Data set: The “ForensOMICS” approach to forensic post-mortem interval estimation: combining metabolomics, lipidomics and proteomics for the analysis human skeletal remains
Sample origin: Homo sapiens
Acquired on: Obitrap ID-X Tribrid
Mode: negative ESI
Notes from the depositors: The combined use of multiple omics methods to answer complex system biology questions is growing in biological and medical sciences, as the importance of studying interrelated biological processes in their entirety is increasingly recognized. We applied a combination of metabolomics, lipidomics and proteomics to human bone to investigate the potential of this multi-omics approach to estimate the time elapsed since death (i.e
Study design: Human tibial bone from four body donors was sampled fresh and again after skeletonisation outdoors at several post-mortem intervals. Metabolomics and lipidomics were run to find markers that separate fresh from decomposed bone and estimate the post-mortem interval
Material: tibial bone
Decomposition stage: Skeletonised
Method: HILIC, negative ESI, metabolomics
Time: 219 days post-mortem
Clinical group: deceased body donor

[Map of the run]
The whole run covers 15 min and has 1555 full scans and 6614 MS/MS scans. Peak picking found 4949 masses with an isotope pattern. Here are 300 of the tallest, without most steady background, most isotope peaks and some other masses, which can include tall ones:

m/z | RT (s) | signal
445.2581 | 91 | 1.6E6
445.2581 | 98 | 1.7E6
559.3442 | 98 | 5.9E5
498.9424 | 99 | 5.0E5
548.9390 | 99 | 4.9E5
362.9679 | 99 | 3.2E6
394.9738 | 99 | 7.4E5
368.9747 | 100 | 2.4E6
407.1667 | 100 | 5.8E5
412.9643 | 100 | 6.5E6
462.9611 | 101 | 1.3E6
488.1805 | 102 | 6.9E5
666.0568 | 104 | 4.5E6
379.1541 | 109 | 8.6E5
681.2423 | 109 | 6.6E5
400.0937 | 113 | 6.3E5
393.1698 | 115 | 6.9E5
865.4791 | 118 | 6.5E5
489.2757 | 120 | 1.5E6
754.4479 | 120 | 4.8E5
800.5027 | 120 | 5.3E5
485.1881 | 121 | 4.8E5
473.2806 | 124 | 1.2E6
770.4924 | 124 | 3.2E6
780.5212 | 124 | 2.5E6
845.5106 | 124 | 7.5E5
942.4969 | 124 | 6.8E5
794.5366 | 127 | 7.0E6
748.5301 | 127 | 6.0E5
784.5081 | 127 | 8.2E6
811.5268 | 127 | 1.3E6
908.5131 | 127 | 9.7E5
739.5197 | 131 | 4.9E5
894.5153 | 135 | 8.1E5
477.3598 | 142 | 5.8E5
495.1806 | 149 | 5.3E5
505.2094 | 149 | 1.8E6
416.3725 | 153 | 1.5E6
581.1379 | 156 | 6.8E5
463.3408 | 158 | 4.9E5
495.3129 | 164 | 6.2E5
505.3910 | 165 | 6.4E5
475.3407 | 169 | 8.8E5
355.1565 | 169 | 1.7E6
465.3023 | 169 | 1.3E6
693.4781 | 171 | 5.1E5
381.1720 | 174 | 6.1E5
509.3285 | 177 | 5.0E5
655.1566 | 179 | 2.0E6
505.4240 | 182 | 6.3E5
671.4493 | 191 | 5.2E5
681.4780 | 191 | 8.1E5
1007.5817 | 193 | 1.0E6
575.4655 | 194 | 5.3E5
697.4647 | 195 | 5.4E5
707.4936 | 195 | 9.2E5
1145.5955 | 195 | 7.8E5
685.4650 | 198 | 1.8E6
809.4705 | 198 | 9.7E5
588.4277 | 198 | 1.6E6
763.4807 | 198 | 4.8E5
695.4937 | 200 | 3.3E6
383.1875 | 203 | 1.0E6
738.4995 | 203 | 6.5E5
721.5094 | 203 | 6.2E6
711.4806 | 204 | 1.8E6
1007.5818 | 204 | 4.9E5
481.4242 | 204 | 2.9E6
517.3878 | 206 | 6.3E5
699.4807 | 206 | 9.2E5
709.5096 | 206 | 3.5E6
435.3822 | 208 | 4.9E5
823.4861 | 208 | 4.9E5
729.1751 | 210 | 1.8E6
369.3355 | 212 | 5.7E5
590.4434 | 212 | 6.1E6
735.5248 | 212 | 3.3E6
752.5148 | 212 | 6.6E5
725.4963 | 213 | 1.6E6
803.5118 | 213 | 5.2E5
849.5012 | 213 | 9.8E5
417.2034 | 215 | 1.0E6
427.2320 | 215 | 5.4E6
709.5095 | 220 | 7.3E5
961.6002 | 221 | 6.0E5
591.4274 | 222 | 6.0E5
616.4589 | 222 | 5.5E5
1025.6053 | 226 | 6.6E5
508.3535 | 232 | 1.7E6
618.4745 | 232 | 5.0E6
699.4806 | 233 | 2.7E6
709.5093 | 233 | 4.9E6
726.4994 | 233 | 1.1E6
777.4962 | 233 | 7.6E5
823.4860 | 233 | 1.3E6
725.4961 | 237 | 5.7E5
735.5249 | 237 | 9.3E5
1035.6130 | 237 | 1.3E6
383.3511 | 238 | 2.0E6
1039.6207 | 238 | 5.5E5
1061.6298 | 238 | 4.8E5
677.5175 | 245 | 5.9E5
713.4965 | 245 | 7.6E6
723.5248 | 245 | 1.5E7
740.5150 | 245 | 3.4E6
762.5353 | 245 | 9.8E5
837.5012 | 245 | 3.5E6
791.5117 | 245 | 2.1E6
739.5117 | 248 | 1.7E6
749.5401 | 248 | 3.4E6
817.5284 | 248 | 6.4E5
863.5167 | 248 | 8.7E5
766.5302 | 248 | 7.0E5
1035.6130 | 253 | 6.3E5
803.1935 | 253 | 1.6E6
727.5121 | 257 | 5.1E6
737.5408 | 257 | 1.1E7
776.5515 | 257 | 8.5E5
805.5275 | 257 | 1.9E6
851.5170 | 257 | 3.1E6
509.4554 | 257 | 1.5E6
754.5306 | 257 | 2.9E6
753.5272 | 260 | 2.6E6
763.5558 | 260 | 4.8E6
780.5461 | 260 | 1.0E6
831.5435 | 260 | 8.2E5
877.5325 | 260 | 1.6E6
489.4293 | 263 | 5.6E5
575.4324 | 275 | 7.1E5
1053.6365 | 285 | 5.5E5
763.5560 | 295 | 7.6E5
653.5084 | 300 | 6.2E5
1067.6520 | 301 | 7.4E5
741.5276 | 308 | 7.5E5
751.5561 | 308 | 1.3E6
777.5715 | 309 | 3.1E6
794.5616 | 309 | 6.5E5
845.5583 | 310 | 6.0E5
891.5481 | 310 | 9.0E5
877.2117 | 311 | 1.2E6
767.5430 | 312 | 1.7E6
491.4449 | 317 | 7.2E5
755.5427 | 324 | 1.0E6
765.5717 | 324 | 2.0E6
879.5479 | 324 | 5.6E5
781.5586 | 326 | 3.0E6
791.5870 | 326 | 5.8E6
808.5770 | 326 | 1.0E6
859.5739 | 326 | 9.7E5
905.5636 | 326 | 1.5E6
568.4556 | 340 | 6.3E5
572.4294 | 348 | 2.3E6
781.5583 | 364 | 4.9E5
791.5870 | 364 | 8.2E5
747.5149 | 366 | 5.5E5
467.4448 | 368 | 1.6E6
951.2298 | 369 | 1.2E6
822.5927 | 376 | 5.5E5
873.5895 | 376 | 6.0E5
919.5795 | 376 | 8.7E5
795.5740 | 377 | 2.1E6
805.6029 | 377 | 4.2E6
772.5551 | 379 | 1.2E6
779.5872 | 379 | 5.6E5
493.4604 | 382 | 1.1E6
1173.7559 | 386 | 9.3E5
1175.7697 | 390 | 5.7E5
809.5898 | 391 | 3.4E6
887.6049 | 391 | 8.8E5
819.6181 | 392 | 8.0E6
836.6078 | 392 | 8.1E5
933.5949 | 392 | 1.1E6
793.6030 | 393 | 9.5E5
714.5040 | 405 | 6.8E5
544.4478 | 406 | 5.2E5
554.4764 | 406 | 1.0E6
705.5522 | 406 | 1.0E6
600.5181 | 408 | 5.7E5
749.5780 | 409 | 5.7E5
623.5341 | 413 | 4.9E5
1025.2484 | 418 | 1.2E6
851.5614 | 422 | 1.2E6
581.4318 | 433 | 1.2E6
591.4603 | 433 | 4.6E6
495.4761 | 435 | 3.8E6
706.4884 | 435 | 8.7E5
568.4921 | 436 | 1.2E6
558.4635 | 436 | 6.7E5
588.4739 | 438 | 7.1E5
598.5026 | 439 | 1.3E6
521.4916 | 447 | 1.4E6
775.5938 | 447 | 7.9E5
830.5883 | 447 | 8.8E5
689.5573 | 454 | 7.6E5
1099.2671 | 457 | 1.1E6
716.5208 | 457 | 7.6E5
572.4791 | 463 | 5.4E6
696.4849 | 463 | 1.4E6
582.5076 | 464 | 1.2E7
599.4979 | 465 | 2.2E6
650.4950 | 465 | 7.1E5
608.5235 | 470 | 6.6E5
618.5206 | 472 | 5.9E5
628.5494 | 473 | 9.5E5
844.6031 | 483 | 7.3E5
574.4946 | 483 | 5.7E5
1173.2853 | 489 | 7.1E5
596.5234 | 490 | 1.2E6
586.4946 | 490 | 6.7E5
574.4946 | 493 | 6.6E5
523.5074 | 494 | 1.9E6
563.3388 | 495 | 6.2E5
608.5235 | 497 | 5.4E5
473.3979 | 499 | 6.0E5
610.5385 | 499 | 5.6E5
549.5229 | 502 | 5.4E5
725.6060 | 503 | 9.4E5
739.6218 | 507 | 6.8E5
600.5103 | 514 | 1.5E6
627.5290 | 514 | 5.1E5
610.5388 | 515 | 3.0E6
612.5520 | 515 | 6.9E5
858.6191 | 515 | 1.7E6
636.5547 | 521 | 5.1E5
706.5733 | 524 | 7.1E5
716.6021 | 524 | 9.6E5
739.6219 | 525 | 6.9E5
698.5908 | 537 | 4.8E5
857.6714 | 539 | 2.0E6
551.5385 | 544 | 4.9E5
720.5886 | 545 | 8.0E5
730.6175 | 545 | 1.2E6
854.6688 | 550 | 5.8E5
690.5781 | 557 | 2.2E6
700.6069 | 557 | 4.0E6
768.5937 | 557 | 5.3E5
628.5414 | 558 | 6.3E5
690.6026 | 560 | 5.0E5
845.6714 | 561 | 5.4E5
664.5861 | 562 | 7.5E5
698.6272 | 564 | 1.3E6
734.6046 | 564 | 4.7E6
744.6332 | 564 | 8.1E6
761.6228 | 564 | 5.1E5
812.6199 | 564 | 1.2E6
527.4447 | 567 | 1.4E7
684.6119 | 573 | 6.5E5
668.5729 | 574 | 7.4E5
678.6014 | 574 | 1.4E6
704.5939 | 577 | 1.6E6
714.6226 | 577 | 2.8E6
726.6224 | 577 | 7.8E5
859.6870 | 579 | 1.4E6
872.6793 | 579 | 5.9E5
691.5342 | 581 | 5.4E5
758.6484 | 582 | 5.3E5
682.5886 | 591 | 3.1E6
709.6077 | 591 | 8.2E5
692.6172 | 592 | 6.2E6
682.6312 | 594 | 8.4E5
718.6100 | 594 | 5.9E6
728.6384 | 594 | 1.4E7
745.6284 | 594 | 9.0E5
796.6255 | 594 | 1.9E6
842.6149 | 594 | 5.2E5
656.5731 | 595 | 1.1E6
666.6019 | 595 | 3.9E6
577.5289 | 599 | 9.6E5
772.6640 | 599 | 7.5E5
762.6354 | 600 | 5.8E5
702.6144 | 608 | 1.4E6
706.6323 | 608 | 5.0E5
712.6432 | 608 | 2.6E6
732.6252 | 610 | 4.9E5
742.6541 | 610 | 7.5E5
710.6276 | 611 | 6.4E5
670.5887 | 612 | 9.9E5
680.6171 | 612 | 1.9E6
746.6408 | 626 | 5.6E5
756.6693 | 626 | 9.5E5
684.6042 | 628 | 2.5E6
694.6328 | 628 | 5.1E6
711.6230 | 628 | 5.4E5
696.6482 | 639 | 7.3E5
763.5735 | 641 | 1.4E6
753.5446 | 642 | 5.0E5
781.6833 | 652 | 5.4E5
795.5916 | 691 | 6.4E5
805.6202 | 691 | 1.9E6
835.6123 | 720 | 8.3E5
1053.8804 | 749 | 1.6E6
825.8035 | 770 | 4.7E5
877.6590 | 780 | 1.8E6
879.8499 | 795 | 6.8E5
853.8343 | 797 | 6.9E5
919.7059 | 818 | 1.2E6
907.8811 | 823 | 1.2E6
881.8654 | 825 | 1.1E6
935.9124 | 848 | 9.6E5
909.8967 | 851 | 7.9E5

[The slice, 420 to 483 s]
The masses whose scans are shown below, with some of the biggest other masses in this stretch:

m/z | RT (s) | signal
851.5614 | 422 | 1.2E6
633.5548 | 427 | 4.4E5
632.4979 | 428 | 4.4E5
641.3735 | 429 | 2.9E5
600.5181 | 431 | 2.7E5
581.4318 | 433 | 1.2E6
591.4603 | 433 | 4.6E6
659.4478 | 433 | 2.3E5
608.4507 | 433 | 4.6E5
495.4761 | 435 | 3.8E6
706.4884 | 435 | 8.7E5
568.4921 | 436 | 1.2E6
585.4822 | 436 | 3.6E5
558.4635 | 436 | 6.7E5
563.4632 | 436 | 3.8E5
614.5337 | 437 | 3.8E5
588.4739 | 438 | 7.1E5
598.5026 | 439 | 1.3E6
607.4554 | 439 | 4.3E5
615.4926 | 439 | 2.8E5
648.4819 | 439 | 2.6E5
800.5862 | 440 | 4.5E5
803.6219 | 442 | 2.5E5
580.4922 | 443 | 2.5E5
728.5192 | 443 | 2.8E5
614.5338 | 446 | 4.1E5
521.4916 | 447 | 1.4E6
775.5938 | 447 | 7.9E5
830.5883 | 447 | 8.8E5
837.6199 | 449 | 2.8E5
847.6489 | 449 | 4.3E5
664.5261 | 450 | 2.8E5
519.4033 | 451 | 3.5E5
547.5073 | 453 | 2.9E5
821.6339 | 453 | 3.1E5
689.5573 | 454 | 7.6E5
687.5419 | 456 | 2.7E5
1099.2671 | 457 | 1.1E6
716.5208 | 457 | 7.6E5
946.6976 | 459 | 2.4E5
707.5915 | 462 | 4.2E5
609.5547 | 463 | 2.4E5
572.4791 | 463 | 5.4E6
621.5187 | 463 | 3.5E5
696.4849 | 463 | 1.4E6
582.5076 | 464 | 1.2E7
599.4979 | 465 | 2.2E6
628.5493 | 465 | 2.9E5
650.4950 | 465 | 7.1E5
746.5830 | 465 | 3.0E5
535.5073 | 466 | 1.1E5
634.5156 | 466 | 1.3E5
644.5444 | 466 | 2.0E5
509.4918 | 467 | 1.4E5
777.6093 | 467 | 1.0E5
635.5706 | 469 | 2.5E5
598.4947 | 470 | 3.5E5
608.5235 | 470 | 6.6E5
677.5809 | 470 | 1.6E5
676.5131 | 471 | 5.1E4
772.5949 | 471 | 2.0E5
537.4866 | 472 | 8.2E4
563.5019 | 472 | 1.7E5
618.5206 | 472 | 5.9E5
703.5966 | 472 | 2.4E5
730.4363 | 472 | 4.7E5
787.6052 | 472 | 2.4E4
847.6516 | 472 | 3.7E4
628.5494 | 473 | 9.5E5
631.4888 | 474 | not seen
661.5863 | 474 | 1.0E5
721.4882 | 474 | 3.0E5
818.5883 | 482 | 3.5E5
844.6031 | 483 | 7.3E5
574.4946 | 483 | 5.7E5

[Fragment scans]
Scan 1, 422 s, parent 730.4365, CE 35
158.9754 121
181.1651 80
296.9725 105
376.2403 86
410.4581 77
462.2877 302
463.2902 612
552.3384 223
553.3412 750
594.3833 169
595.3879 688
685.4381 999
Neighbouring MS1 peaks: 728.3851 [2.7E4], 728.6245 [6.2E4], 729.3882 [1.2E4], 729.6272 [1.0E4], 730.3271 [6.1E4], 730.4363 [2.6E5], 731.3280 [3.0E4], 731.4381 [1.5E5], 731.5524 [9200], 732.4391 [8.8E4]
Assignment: Tentative formulas, best first: C37H64NO13-, score 0.50.

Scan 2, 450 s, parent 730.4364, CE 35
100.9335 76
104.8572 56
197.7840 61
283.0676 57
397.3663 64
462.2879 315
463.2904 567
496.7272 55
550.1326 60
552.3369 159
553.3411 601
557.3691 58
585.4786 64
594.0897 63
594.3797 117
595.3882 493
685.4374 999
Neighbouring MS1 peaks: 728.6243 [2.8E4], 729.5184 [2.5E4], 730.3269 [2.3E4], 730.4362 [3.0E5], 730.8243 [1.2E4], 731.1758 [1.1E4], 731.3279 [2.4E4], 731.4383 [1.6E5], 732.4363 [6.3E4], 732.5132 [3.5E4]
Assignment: Tentative formulas, best first: C37H64NO13-, score 0.28.

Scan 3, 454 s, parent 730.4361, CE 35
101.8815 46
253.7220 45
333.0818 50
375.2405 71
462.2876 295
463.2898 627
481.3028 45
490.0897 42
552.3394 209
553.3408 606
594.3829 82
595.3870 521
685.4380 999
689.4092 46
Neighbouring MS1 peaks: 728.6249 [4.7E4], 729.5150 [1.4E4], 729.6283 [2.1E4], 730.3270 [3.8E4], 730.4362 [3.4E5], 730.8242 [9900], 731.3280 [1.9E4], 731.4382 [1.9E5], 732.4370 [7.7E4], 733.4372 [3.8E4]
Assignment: Tentative formulas, best first: C37H64NO13-, score 0.21.

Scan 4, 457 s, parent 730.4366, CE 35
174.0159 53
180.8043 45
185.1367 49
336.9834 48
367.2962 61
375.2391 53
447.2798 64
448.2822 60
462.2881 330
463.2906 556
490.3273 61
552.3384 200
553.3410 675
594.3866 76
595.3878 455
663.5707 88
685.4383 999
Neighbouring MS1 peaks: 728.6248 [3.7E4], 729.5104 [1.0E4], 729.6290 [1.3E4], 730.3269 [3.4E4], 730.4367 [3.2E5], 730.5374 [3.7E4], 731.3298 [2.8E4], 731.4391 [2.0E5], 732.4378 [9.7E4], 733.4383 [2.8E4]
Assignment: Tentative formulas, best first: C37H64NO13-, score 0.21.

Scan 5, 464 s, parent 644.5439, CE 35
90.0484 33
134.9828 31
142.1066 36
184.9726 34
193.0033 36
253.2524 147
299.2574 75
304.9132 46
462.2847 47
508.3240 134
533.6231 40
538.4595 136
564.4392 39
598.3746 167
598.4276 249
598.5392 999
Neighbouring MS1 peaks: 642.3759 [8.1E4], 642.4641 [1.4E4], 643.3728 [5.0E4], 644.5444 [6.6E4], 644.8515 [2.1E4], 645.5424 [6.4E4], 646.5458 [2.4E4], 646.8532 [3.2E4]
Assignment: Precursor loses CH2O2 to 598.5392.

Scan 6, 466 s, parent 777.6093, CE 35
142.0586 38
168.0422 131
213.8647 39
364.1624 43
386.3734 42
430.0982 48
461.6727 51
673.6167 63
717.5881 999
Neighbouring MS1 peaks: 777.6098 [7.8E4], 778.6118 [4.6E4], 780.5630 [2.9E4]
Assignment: SM 36:0;O2, C41H85N2O6P, [M+HCOO]-; sphingomyelin by its class-specific fragments. Only the total of carbons and double bonds is known.
Peak formulas, by exact mass:
717.5881: C40H82N2O6P- (loss of C2H4O2)
168.0422: C4H11NO4P-

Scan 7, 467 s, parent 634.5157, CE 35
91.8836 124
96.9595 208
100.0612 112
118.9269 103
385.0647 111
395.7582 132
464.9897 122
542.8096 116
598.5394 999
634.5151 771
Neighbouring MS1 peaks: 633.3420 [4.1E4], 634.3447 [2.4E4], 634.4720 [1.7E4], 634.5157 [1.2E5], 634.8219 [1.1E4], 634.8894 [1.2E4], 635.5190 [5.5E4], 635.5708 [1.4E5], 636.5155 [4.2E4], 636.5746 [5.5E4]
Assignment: Reads as inorganic or metal-containing ion.

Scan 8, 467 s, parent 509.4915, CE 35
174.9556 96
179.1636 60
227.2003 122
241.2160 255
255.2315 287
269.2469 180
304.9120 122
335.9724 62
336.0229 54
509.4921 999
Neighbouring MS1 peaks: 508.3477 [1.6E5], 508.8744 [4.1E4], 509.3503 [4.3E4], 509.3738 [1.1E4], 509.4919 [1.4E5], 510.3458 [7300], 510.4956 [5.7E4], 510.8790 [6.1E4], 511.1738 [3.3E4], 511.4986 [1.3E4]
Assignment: Tentative formulas, best first: C33H65O3-, score 0.73. If right, neutral C33H66O3, [M-H]-. If C33H65O3-: assigned ions: 269.2469 C17H33O2-, 255.2315 C16H31O2-, 241.2160 C15H29O2-, 227.2003 C14H27O2-.

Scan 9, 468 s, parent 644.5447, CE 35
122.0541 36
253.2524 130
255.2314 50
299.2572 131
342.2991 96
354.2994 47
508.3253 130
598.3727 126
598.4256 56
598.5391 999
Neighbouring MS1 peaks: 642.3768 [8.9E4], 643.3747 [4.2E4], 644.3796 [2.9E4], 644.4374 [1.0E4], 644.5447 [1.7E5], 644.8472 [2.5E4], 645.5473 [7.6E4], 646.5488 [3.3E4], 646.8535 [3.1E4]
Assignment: The ion is C37H74NO7-. Class: Sphingolipids.
Peak formulas, by exact mass:
598.5391: C36H72NO5- (loss of CH2O2)
354.2994: C21H40NO3-
342.2991: C20H40NO3-
299.2572: C18H35O3-
255.2314: C16H31O2-
253.2524: C17H33O-

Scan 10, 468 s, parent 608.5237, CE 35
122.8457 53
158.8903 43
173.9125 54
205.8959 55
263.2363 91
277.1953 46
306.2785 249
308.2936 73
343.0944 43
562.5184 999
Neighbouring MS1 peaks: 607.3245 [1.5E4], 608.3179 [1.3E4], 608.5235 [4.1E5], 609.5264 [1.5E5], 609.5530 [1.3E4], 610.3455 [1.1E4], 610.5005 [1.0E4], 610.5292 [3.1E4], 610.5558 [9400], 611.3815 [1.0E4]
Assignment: The ion is C37H70NO5-.
Peak formulas, by exact mass:
562.5184: C36H68NO3- (loss of CH2O2)
308.2936: C20H38NO-
306.2785: C20H36NO-
277.1953: C21H25-
263.2363: C18H31O-

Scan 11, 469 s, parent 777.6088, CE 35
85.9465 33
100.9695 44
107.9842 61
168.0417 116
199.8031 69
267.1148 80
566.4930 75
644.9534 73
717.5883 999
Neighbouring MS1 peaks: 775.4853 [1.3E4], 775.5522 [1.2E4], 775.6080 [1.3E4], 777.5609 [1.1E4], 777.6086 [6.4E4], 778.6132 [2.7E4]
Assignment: Level 3: SM 36:0;O2 | C41H85N2O6P | [M+HCOO]-.
Peak formulas, by exact mass:
717.5883: C40H82N2O6P- (loss of C2H4O2)
566.4930: C31H69NO5P-
168.0417: C4H11NO4P-
107.9842: CH3NO3P-

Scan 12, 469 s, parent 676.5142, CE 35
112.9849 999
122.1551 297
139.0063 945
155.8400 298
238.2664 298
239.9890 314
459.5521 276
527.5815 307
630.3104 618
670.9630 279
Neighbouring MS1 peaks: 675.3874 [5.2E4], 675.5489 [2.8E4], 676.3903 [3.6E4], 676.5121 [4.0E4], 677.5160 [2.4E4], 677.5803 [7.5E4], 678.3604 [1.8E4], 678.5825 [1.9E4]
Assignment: Ion formula probably C38H71NNaO7-. Another ion of the same compound would help confirm this. Much of the strong signal is not assigned to this ion.

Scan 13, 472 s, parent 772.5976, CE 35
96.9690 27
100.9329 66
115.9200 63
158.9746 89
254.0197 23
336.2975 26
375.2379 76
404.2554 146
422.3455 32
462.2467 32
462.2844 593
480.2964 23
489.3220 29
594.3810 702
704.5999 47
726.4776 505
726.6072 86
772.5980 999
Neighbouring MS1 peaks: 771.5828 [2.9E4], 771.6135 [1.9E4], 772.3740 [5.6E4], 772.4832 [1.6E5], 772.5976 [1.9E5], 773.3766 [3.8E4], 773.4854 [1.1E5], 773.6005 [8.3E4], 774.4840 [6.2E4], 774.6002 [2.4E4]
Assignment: The ion is C43H82NO10-. A better scan would help confirm this. The spectrum may be mixed.

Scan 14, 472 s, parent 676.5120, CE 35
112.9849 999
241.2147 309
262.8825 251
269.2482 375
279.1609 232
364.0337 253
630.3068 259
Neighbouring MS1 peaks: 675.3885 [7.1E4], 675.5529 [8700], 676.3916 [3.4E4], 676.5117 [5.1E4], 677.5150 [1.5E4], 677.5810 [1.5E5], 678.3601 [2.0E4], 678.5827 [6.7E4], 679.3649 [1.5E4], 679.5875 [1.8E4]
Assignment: Ion formula probably C38H71NNaO7-. Another ion of the same compound would help confirm this.
Peak formulas, by exact mass:
279.1609: C16H23O4-
269.2482: C17H33O2-
241.2147: C15H29O2-
112.9849: C2H2NaO4-

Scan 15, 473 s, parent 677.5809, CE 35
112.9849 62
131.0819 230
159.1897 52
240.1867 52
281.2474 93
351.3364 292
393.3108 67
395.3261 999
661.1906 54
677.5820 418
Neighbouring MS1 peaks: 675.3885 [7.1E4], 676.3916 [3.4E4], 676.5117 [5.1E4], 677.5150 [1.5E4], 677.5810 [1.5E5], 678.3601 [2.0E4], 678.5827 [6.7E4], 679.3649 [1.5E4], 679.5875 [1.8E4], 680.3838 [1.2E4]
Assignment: [M-H]- of C41H78N2O5; a weak lead is CCCCCCCCC=CCCCCCCCC(=O)OC(CCCCCCCCC)CCCCCCCC(=O)NC(CCCN)C(=O)O or something close to it. Class: Carboxylic acids and derivatives.
Possible structures for C41H78N2O5 [M-H]- (probability):
CCCCCCCCC=CCCCCCCCC(=O)OC(CCCCCCCCC)CCCCCCCC(=O)NC(CCCN)C(=O)O (0.34)
CCCCCCCCC=CCCCCCCCC(=O)OC(CCCCCCCCCCCCCCC)CC(=O)NC(CCCN)C(=O)O (in silico) (0.06)
none of these (0.60)
Peak formulas, by exact mass:
677.5820: precursor
395.3261: C23H43N2O3-
393.3108: C23H41N2O3-
351.3364: C22H43N2O-
281.2474: C18H33O2-
131.0819: C5H11N2O2-

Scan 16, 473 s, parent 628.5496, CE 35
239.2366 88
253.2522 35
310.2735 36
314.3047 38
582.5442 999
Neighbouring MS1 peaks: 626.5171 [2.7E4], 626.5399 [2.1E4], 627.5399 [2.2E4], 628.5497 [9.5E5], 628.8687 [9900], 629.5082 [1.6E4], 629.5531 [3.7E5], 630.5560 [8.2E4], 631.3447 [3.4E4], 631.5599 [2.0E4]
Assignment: The ion is C37H74NO6-. Class: Sphingolipids.
Peak formulas, by exact mass:
582.5442: C36H72NO4- (loss of CH2O2)
239.2366: C16H31O-

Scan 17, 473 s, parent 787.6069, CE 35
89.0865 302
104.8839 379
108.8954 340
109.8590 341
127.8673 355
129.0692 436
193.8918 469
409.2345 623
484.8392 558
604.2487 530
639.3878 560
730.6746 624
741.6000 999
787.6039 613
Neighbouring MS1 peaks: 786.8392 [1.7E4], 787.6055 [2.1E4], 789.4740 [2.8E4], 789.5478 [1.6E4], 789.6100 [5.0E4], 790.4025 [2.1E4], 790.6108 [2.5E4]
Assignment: The ion is C48H83O8-. A better scan would help confirm this. Much of the strong signal is not assigned to this ion.

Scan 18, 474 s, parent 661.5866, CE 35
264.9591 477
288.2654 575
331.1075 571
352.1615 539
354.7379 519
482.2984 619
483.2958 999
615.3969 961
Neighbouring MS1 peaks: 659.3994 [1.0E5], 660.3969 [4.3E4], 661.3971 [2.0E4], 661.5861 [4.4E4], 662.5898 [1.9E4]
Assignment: Reads as inorganic or metal-containing ion. A better scan would help confirm this.

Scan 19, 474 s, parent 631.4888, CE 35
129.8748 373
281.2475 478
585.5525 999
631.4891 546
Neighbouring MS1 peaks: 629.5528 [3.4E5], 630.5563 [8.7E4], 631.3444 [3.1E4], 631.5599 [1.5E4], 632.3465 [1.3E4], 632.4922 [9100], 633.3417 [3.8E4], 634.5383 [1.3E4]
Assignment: Ion formula probably C37H68NaO6-. Another ion of the same compound would help confirm this. Much of the strong signal is not assigned to this ion.

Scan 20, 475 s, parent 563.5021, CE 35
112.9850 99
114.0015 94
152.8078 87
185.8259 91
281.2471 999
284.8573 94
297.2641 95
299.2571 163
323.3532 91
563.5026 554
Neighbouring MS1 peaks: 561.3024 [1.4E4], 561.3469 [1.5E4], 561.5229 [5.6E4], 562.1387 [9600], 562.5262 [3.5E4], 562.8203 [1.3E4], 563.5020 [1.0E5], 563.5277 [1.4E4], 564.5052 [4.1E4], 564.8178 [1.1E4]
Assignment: Ion formula probably C36H67O4-.
Peak formulas, by exact mass:
563.5026: precursor
299.2571: C18H35O3-
281.2471: C18H33O2-

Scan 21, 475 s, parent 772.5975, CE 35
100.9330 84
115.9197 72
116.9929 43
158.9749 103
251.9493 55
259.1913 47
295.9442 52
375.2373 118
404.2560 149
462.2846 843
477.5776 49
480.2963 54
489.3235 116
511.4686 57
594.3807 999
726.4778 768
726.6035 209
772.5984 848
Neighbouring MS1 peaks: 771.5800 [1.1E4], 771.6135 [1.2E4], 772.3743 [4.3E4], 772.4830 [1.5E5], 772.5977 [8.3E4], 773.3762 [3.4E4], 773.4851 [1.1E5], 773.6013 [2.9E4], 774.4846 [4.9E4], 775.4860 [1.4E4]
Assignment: The ion is C43H82NO10-. The spectrum may be mixed.

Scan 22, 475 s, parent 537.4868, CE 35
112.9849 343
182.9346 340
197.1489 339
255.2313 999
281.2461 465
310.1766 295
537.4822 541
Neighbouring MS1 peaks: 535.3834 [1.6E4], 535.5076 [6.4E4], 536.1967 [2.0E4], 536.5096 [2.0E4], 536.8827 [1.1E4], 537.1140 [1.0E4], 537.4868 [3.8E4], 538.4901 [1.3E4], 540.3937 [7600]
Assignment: Ion formula probably C34H65O4-.
Peak formulas, by exact mass:
537.4822: precursor
281.2461: C18H33O2-
255.2313: C16H31O2-

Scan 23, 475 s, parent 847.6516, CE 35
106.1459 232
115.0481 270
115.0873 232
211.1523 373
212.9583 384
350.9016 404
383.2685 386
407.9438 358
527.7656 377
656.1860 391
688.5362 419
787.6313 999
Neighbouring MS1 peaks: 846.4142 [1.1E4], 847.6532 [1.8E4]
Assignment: Ion formula probably C46H92N2O9P-. A better scan would help confirm this.

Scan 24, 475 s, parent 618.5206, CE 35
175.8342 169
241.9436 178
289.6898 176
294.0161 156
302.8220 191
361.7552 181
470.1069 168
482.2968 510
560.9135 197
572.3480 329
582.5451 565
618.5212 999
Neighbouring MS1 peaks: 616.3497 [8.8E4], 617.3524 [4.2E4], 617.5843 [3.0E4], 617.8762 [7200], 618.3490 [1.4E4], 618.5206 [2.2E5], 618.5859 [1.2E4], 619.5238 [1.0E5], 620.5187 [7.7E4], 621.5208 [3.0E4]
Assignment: Reads as inorganic or metal-containing ion.

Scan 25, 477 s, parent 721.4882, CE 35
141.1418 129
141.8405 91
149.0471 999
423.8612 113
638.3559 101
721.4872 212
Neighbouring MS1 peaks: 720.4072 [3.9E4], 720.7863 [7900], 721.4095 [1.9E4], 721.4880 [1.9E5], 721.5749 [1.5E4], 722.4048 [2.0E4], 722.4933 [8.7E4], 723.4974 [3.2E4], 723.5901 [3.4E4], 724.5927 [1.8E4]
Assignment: Ion formula probably C41H69O10-. Much of the strong signal is not assigned to this ion.

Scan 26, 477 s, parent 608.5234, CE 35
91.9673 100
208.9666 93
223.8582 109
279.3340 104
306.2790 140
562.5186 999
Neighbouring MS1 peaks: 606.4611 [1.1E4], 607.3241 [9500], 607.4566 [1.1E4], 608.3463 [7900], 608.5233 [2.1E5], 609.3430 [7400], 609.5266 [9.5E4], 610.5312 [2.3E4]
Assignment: Ion formula probably C37H70NO5-.
Peak formulas, by exact mass:
562.5186: C36H68NO3- (loss of CH2O2)
306.2790: C20H36NO-

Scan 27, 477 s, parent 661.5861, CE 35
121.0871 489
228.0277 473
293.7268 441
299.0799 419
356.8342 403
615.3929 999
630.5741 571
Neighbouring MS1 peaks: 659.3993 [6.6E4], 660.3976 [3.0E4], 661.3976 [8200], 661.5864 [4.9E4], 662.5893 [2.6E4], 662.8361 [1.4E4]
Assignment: Reads as inorganic or metal-containing ion. A better scan would help confirm this.

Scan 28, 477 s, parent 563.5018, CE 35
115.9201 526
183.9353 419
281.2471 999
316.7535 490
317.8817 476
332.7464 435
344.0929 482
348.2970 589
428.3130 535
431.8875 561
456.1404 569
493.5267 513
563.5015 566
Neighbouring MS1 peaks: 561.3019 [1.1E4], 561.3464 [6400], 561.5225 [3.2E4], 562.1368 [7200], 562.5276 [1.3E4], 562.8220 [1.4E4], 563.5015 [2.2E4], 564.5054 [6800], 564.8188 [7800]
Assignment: Ion formula probably C36H67O4-. A better scan would help confirm this. Much of the strong signal is not assigned to this ion.

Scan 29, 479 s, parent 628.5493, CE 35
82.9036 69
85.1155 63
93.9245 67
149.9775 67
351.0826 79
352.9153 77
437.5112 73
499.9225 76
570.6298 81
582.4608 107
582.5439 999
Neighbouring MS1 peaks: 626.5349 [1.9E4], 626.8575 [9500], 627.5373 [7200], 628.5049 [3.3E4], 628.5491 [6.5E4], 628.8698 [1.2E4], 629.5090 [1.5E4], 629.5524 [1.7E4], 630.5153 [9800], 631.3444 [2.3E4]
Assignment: Ion formula probably C37H74NO6-.
Peak formulas, by exact mass:
582.5439: C36H72NO4- (loss of CH2O2)
437.5112: C31H65-

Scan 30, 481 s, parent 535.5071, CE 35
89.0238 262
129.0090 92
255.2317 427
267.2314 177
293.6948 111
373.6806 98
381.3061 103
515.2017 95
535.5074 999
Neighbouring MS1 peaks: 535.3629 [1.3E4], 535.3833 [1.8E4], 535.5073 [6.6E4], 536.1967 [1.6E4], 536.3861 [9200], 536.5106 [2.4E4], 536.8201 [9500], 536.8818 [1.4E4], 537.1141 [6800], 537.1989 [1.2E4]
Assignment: Tentative formulas, best first: C35H67O3-, score 0.53. If right, neutral C35H68O3, [M-H]-. If C35H67O3-: assigned product ions: 267.2314 C17H31O2-, 255.2317 C16H31O2-, 89.0238 C3H5O3-.

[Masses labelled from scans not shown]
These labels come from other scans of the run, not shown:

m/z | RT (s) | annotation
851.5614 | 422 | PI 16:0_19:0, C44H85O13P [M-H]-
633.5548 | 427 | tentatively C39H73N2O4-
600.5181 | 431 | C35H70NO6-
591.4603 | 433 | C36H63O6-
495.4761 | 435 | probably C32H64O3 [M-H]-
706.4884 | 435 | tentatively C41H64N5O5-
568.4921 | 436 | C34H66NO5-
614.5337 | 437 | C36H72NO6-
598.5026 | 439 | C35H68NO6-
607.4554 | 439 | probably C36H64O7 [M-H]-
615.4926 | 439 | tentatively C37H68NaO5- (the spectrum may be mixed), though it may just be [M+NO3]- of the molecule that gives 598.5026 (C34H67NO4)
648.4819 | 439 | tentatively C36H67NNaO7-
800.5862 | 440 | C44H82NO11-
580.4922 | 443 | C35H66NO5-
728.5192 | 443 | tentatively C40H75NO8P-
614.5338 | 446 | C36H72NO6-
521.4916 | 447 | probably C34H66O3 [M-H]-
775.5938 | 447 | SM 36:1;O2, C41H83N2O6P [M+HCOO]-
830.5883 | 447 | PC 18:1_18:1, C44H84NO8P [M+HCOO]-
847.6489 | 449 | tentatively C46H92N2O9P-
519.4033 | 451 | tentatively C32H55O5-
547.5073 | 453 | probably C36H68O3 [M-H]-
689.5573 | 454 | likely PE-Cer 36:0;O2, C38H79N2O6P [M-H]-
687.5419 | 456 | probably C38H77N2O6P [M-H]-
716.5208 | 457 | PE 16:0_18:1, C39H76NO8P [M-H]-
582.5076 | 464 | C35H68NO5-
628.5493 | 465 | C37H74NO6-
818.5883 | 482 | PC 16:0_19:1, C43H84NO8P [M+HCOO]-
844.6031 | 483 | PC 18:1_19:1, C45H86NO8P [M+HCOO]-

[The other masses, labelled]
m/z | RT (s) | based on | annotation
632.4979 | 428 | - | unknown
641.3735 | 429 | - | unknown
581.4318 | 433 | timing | probably [M+Cl]- of the molecule that gives 591.4603 (C35H62O4)
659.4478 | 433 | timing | probably [M+HCOO+HCOONa]- of the molecule that gives 591.4603 (C35H62O4)
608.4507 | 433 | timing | probably [M+NO3]- of the molecule that gives 591.4603 (C35H62O4)
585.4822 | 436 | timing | probably [M+NO3]- of the molecule that gives 568.4921 (C33H65NO3)
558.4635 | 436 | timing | probably [M+Cl]- of the molecule that gives 568.4921 (C33H65NO3)
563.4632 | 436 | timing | probably [M-H+HCOONa]- of the molecule that gives 495.4761 (C32H64O3)
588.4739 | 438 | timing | probably [M+Cl]- of the molecule that gives 598.5026 (C34H67NO4)
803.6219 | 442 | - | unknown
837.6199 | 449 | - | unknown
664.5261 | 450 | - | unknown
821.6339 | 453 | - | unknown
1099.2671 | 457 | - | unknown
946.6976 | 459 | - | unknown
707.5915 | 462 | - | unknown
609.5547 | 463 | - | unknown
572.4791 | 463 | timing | probably [M+Cl]- of the molecule that gives 582.5076 (C34H67NO3)
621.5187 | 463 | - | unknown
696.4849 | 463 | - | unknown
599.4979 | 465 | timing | probably [M+NO3]- of the molecule that gives 582.5076 (C34H67NO3)
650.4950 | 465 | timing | probably [M+HCOO+HCOONa]- of the molecule that gives 582.5076 (C34H67NO3)
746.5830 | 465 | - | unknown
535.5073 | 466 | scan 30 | unknown
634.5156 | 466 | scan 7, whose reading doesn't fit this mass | unknown
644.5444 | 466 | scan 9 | C37H74NO7-
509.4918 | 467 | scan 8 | unknown
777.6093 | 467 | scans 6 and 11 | SM 36:0;O2, C41H85N2O6P [M+HCOO]-
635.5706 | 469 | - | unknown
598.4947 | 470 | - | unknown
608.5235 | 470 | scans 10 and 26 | C37H70NO5-
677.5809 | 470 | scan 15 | tentatively CCCCCCCCC=CCCCCCCCC(=O)OC(CCCCCCCCC)CCCCCCCC(=O)NC(CCCN)C(=O)O or an isomer, C41H78N2O5 [M-H]-
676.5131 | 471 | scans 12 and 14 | tentatively C38H71NNaO7- (the spectrum may be mixed)
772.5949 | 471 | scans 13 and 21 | probably C43H82NO10- (the spectrum may be mixed)
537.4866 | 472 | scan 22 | tentatively C34H65O4-
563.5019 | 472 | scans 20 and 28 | tentatively C36H67O4-
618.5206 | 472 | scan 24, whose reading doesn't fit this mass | unknown
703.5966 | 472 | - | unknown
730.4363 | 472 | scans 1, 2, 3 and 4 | unknown
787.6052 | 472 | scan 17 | probably C48H83O8- (the spectrum may be mixed)
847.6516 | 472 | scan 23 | tentatively C46H92N2O9P-
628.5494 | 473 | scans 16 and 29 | C37H74NO6-
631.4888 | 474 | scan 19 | tentatively C37H68NaO6- (the spectrum may be mixed) (not in the survey scan, so doubtful)
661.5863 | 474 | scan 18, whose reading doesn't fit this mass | unknown
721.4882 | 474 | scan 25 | tentatively C41H69O10- (the spectrum may be mixed)
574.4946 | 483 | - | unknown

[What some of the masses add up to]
- At 433 s, 4 masses probably come from one molecule, C35H62O4: 591.4603 [M+HCOO]-, 581.4318 [M+Cl]-, 608.4507 [M+NO3]- and 659.4478 [M+HCOO+HCOONa]-.
- At 435 s, 2 masses probably come from one molecule, C32H64O3: 495.4761 [M-H]- and 563.4632 [M-H+HCOONa]-.
- At 436 s, 3 masses probably come from one molecule, C33H65NO3: 568.4921 [M+HCOO]-, 558.4635 [M+Cl]- and 585.4822 [M+NO3]-.
- At 439 s, 2 masses probably come from one molecule, C34H67NO4: 598.5026 [M+HCOO]- and 588.4739 [M+Cl]-.
- At 464 s, 4 masses probably come from one molecule, C34H67NO3: 582.5076 [M+HCOO]-, 572.4791 [M+Cl]-, 599.4979 [M+NO3]- and 650.4950 [M+HCOO+HCOONa]-.